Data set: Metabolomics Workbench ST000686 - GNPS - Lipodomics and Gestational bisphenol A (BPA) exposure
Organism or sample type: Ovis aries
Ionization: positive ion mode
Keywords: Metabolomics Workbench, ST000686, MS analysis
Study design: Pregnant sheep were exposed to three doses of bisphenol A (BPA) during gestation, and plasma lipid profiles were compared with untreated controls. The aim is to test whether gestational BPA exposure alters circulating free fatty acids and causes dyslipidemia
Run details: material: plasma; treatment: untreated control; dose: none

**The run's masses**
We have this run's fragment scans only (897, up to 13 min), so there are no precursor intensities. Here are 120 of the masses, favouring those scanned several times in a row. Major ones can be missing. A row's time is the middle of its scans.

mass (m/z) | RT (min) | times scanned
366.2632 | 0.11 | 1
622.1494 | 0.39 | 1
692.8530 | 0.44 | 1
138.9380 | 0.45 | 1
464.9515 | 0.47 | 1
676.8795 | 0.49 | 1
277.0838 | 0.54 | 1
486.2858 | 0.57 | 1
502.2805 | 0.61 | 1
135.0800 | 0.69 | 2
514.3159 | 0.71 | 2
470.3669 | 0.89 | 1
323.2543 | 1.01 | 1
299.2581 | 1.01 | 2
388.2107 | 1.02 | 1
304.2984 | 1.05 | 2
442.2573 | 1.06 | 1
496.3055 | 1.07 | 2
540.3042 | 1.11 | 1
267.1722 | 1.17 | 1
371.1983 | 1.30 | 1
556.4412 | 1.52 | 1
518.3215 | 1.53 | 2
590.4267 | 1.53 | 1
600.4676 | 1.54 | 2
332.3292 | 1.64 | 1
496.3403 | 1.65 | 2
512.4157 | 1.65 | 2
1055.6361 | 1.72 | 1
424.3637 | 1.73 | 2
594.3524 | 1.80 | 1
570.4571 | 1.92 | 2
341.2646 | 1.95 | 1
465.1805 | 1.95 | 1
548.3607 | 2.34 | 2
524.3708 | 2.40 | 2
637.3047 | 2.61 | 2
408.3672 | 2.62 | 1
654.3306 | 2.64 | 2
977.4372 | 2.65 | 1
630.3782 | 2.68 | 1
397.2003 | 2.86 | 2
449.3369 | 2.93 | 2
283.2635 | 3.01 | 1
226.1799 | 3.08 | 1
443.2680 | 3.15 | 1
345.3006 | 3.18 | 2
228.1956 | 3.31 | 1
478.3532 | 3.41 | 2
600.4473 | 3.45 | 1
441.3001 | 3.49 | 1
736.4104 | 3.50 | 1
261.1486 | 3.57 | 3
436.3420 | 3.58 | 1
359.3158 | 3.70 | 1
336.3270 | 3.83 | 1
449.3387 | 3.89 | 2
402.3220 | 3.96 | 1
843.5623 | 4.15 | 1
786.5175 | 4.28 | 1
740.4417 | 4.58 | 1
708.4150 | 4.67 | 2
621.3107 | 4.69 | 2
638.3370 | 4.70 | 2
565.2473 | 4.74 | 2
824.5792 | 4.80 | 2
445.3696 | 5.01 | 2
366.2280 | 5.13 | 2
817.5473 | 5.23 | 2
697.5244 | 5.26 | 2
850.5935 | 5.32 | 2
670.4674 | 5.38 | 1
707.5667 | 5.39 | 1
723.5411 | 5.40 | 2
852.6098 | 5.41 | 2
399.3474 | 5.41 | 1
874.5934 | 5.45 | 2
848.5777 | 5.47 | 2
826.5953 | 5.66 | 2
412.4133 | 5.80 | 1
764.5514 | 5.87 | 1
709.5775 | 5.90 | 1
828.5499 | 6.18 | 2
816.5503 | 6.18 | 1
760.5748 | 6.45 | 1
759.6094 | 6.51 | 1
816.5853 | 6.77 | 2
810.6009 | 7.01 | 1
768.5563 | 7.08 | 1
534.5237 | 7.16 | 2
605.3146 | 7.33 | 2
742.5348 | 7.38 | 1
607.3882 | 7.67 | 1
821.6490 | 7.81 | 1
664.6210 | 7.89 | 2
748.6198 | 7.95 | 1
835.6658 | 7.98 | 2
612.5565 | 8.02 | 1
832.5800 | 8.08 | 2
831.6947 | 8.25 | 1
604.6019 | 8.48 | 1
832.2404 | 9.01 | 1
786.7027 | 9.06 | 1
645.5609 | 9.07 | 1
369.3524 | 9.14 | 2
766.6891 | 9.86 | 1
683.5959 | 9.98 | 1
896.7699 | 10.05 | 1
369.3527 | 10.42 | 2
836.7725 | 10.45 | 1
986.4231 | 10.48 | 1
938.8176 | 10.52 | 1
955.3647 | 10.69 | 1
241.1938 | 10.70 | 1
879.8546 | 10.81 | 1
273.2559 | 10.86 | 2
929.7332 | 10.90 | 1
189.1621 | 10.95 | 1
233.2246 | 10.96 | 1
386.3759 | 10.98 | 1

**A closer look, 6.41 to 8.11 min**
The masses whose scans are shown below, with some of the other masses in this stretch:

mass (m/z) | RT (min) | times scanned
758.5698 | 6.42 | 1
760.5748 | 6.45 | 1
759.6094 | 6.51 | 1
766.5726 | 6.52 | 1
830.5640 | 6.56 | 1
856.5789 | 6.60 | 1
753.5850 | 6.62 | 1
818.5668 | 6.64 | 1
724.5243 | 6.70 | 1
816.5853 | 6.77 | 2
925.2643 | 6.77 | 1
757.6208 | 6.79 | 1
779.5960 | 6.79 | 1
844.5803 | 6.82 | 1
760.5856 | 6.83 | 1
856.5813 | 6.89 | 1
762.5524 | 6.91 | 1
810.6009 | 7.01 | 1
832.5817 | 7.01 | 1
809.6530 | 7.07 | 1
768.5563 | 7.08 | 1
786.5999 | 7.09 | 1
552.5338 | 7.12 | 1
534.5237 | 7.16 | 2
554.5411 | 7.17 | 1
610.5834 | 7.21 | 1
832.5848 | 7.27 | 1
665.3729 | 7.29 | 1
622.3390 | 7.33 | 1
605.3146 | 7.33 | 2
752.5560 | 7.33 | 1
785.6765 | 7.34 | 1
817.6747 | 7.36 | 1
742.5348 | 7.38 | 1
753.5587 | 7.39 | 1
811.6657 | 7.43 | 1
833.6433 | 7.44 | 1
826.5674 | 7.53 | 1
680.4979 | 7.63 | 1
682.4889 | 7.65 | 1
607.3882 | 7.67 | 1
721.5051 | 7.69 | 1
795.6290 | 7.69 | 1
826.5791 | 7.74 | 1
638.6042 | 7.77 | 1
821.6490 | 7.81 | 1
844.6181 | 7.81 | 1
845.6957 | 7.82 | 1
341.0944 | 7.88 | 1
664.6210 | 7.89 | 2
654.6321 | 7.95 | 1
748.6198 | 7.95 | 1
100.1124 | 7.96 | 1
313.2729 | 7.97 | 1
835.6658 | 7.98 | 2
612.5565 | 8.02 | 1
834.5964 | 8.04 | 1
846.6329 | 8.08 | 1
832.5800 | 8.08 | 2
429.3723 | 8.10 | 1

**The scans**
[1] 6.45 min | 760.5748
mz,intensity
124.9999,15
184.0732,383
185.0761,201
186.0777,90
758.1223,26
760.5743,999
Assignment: Probably PC 34:2, C42H80NO8P, as [M+H]+. The selected precursor is its M+2 isotope peak. Estimated probability 0.87.

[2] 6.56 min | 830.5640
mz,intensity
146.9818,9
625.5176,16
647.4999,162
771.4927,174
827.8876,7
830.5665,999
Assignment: C46H82NNaO8P+; most likely C46H82NO8P as [M+Na]+. No structure assigned. Estimated probability 0.74. Class: Glycerophospholipids.
Fragment ions: 146.9818: C2H5NaO4P+; 771.4927: C43H73NaO8P+; 830.5665: C46H82NNaO8P+ precursor

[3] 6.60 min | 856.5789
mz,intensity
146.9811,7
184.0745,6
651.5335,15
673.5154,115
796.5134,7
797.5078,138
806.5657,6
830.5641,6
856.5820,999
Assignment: C48H84NNaO8P+; most likely C48H84NO8P as [M+Na]+. No structure assigned. Estimated probability 0.88. Class: Glycerophospholipids.
Fragment ions: 146.9811: C2H5NaO4P+; 797.5078: C45H75NaO8P+; 856.5820: C48H84NNaO8P+ precursor

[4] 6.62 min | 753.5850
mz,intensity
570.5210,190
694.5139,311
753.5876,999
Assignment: Probably SM 36:1;O2, C41H83N2O6P, as [M+Na]+. Estimated probability 0.82.
Fragment ions: 694.5139: C38H74NNaO6P+; 753.5876: C41H83N2NaO6P+ precursor

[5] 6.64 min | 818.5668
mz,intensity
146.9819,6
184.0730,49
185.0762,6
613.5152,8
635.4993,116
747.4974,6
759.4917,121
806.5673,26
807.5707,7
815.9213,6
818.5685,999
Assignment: C45H82NNaO8P+; most likely C45H82NO8P as [M+Na]+. No structure assigned. Estimated probability 0.76. Class: Glycerophospholipids. A better scan would help confirm this.
Fragment ions: 146.9819: C2H5NaO4P+; 747.4974: C41H73NaO8P+; 759.4917: C42H73NaO8P+; 818.5685: C45H82NNaO8P+ precursor

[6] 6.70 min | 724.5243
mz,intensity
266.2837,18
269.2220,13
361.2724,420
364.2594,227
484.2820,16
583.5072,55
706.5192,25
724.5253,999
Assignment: Tentatively the lipid PE O-36:5 (C41H74NO7P, [M+H]+). Estimated probability 0.59.
Fragment ions: 266.2837: C18H36N+; 361.2724: C23H37O3+; 364.2594: C18H39NO4P+; 583.5072: C39H67O3+; 706.5192: C41H73NO6P+; 724.5253: C41H75NO7P+ precursor

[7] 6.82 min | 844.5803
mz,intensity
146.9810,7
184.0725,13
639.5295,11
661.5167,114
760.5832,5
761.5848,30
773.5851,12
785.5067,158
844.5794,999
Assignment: Best ion formula, uncertain: C47H84NNaO8P+.
Fragment ions: 146.9810: C2H5NaO4P+; 785.5067: C44H75NaO8P+; 844.5794: C47H84NNaO8P+ precursor

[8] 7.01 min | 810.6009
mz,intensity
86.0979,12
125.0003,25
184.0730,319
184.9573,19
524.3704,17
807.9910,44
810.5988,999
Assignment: phosphatidylcholine; PC 38:4; C46H84NO8P; [M+H]+.
Fragment ions: 125.0003: C2H6O4P+; 184.0730: C5H15NO4P+; 524.3704: C26H55NO7P+; 810.5988: C46H85NO8P+ precursor

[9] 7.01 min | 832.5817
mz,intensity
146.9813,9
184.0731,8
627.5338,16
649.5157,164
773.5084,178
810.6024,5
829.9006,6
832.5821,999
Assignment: Appears at about the same time as scan 8, and the two masses fit one molecule, C46H84NO8P, as [M+H]+ there and [M+Na]+ here. That would make the ion C46H84NNaO8P+.
Fragment ions: 146.9813: C2H5NaO4P+; 773.5084: C43H75NaO8P+; 832.5821: C46H84NNaO8P+ precursor

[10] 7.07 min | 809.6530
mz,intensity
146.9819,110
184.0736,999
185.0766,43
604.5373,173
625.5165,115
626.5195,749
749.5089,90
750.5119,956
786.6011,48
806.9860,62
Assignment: Best ion formula, uncertain: C47H90N2O6P+. A better scan would help confirm this.

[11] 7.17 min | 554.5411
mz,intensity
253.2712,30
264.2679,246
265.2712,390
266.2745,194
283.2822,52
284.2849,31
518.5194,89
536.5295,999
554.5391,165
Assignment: Best ion formula, uncertain: C35H70NO3+. The selected precursor is its M+2 isotope peak.

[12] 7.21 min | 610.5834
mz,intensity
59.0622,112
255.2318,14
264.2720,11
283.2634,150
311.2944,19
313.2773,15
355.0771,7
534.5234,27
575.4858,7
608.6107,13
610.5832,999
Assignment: Reads as inorganic or metal-containing ion. A better scan would help confirm this. Estimated probability 0.72.

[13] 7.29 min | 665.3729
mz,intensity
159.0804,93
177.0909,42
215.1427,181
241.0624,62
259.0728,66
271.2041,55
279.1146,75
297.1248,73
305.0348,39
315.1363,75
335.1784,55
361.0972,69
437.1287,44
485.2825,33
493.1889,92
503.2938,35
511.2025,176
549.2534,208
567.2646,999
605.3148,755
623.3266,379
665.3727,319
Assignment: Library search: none. Tentative formulas, best first: C36H59O7P2+ 0.29. Precursor loses C3H6 to 623.3266.

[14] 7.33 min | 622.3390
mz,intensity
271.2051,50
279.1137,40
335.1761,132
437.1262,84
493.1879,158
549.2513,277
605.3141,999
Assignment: Likely Bis (2,4-di-tert-butylphenyl) pentaerythritol diphosphite, CC(C)(C)c1ccc(OP2OCC3(CO2)COP(Oc2ccc(C(C)(C)C)cc2C(C)(C)C)OC3)c(C(C)(C)C)c1 (C33H50O6P2, [M+NH4]+). Estimated probability 0.71.
Fragment ions: 271.2051: C19H27O+; 437.1262: C21H27O6P2+; 493.1879: C25H35O6P2+; 549.2513: C29H43O6P2+; 605.3141: C33H51O6P2+
Ranked candidates for C33H50O6P2 [M+NH4]+: 71% Bis (2,4-di-tert-butylphenyl) pentaerythritol diphosphite, CC(C)(C)c1ccc(OP2OCC3(CO2)COP(Oc2ccc(C(C)(C)C)cc2C(C)(C)C)OC3)c(C(C)(C)C)c1; 29% something else

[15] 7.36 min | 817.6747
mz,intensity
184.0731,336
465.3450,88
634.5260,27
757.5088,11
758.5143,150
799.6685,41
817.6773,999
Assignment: Probably SM 41:1;O3, C46H93N2O7P, as [M+H]+. Estimated probability 0.75.
Fragment ions: 184.0731: C5H15NO4P+; 465.3450: C23H50N2O5P+; 799.6685: C46H92N2O6P+; 817.6773: C46H94N2O7P+ precursor

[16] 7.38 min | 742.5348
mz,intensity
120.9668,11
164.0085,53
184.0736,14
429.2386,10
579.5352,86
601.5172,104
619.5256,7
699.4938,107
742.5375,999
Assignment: Best ion formula, uncertain: C39H78NNaO8P+. Estimated probability 0.87. Class: Glycerophospholipids.
Fragment ions: 164.0085: C2H8NNaO4P+; 429.2386: C20H39NaO6P+; 601.5172: C37H70NaO4+; 619.5256: C37H72NaO5+; 699.4938: C37H73NaO8P+; 742.5375: C39H78NNaO8P+ precursor

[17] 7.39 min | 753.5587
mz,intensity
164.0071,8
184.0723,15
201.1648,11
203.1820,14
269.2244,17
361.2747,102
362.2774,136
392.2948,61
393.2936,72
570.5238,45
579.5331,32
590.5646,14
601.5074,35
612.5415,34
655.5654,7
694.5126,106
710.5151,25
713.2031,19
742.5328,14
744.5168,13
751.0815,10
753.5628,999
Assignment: Best ion formula, uncertain: C43H79NO7P+. The selected precursor is its M+1 isotope peak. Estimated probability 0.67.

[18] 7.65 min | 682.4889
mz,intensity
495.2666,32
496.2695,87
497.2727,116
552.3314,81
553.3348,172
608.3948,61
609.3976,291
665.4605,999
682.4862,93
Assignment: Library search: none. Tentative formulas, best first: C38H68NO9+ 0.61. The first would be C38H64O9 as [M+NH4]+. Assuming C38H68NO9+: fragment formulas: 665.4605 C38H65O9+, 609.3976 C34H57O9+, 553.3348 C30H49O9+, 497.2727 C26H41O9+. Precursor loses NH3 to 665.4605.

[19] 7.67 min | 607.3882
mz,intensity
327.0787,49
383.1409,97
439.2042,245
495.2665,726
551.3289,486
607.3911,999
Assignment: C38H56O4P+; most likely C38H55O4P as [M+H]+. No structure assigned. Estimated probability 0.87. Class: Organic phosphoric acids and derivatives.
Fragment ions: 383.1409: C22H24O4P+; 439.2042: C26H32O4P+; 495.2665: C30H40O4P+; 551.3289: C34H48O4P+; 607.3911: C38H56O4P+ precursor
Ranked candidates for C38H55O4P [M+H]+: 16% CC(C)(C)c1ccc(OP(=O)(Oc2ccc(C(C)(C)C)cc2C(C)(C)C)Oc2ccc(C(C)(C)C)cc2C(C)(C)C)cc1 (in silico); 4% (2-tert-butylphenyl) bis(2,4-ditert-butylphenyl) phosphate, CC(C)(C)c1ccc(OP(=O)(Oc2ccccc2C(C)(C)C)Oc2ccc(C(C)(C)C)cc2C(C)(C)C)c(C(C)(C)C)c1; 80% something else

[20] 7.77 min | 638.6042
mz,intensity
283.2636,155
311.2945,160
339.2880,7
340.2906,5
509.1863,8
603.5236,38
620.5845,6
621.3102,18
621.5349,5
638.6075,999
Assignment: Best ion formula, uncertain: C40H80NO4+. Estimated probability 0.87.
Fragment ions: 283.2636: C18H35O2+; 311.2945: C20H39O2+; 339.2880: C21H39O3+; 638.6075: C40H80NO4+ precursor

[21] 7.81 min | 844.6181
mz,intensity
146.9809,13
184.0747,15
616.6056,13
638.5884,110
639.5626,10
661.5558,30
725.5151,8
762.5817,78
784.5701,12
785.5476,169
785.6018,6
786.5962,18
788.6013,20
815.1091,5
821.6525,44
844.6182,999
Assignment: C48H88NNaO7P+; most likely C48H88NO7P as [M+Na]+. No structure assigned. Estimated probability 0.73. Class: Glycerophospholipids.
Fragment ions: 146.9809: C2H5NaO4P+; 616.6056: C41H78NO2+; 785.5476: C45H79NaO7P+; 788.6013: C47H83NO6P+; 844.6182: C48H88NNaO7P+ precursor

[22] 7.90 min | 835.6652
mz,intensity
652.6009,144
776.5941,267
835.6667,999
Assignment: Probably SM 42:2;O2, C47H93N2O6P, as [M+Na]+. Estimated probability 0.82.
Fragment ions: 776.5941: C44H84NNaO6P+; 835.6667: C47H93N2NaO6P+ precursor

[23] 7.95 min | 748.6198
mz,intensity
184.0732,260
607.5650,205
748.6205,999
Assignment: Tentatively the lipid PC O-34:0 (C42H86NO7P, [M+H]+). Estimated probability 0.68.
Fragment ions: 184.0732: C5H15NO4P+; 607.5650: C39H75O4+; 748.6205: C42H87NO7P+ precursor

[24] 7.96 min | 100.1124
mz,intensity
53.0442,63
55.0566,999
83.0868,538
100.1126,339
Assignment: The ion is C6H14N+. A better scan would help confirm this. Some main peaks are unassigned, so the spectrum may be mixed.

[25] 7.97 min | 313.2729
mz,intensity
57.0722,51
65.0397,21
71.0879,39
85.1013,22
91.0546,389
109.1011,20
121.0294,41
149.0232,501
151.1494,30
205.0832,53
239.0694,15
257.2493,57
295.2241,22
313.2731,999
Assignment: The ion is C19H37O3+. A better scan would help confirm this.

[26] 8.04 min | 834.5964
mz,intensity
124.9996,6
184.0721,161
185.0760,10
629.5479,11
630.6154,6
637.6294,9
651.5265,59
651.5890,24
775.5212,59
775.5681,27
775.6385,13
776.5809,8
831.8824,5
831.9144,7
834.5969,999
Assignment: C48H85NO8P+; most likely C48H84NO8P as [M+H]+. No structure assigned. Estimated probability 0.70. Class: Glycerophospholipids.
Fragment ions: 184.0721: C5H15NO4P+; 629.5479: C41H73O4+; 637.6294: C45H81O+; 775.5212: C45H76O8P+; 775.5681: C46H80O7P+; 834.5969: C48H85NO8P+ precursor

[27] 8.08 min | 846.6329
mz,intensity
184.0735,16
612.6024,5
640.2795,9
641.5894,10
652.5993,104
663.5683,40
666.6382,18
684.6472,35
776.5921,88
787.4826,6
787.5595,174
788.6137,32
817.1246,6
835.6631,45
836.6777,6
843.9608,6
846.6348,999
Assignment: Probably PC O-40:4, C48H90NO7P, as [M+Na]+. Estimated probability 0.79.
Fragment ions: 666.6382: C42H84NO4+; 787.5595: C45H81NaO7P+; 846.6348: C48H90NNaO7P+ precursor

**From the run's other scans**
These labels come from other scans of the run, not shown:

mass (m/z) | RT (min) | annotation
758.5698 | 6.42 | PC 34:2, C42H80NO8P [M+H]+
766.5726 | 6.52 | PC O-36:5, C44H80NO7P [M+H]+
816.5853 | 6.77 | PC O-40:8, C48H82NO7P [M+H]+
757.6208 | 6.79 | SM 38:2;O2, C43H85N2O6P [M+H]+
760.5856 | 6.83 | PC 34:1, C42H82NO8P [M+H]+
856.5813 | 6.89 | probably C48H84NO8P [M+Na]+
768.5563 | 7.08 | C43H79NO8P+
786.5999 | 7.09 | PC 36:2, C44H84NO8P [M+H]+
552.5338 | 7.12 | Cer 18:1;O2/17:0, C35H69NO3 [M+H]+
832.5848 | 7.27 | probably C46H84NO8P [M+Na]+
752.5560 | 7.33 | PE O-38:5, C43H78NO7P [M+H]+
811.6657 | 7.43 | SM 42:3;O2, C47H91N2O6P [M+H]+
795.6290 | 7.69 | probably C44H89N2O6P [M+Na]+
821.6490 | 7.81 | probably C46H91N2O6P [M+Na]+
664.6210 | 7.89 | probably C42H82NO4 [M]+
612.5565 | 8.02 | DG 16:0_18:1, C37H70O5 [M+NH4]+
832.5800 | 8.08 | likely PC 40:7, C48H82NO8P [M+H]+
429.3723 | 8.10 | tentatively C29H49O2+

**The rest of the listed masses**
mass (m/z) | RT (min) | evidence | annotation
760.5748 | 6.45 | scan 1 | perhaps an isotope peak of C42H81NO8P+
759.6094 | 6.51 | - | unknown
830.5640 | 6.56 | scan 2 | probably C46H82NO8P [M+Na]+
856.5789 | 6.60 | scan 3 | probably C48H84NO8P [M+Na]+
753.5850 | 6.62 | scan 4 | likely SM 36:1;O2, C41H83N2O6P [M+Na]+
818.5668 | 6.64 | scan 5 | probably C45H82NO8P [M+Na]+
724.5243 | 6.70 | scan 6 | tentatively PE O-36:5, C41H74NO7P [M+H]+
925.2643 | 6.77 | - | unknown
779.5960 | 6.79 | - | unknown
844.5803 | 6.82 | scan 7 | tentatively C47H84NNaO8P+
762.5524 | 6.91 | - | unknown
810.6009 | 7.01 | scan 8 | PC 38:4, C46H84NO8P [M+H]+
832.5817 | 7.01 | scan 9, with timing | probably [M+Na]+ of the molecule that gives 810.6009 (PC 38:4)
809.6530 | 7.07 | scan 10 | tentatively C47H90N2O6P+
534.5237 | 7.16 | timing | probably [M+H-H2O]+ of the molecule that gives 552.5338 (Cer 18:1;O2/17:0)
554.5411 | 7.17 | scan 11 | perhaps an isotope peak of C35H70NO3+
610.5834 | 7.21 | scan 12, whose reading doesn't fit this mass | unknown
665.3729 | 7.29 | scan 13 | unknown
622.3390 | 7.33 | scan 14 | likely Bis (2,4-di-tert-butylphenyl) pentaerythritol diphosphite, C33H50O6P2 [M+NH4]+, usually a lab contaminant
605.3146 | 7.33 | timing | probably [M+H]+ of the molecule that gives 622.3390 (C33H50O6P2), usually a lab contaminant
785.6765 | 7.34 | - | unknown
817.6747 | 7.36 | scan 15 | likely SM 41:1;O3, C46H93N2O7P [M+H]+
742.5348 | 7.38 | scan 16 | tentatively C39H78NNaO8P+
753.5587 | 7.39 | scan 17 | perhaps an isotope peak of C43H79NO7P+
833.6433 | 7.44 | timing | probably [M+Na]+ of the molecule that gives 811.6657 (SM 42:3;O2)
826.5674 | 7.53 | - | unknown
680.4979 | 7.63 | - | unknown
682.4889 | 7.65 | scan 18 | unknown
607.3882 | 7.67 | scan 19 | probably C38H55O4P [M+H]+
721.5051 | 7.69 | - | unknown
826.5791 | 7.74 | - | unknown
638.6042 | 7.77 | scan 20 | tentatively C40H80NO4+
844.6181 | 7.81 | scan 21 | probably C48H88NO7P [M+Na]+
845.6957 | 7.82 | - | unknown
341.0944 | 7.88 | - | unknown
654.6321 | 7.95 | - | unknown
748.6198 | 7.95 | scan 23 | tentatively PC O-34:0, C42H86NO7P [M+H]+
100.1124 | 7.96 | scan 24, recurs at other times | probably C6H14N+ (the spectrum may be mixed) (perhaps background, or a peak's tail)
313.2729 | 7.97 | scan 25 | probably C19H37O3+
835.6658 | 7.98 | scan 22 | likely SM 42:2;O2, C47H93N2O6P [M+Na]+
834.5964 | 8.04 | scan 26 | probably C48H84NO8P [M+H]+
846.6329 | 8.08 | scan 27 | likely PC O-40:4, C48H90NO7P [M+Na]+

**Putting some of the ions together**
- At 7.01 min, 2 masses probably come from one molecule, PC 38:4 (C46H84NO8P): 810.6009 [M+H]+ and 832.5817 [M+Na]+.
- At 7.12 min, 2 masses probably come from one molecule, Cer 18:1;O2/17:0 (C35H69NO3): 552.5338 [M+H]+ and 534.5237 [M+H-H2O]+.
- At 7.33 min, 2 masses probably come from one molecule, likely Bis (2,4-di-tert-butylphenyl) pentaerythritol diphosphite (C33H50O6P2), usually a lab contaminant: 622.3390 [M+NH4]+ and 605.3146 [M+H]+.
- At 7.43 min, 2 masses probably come from one molecule, SM 42:3;O2 (C47H91N2O6P): 811.6657 [M+H]+ and 833.6433 [M+Na]+.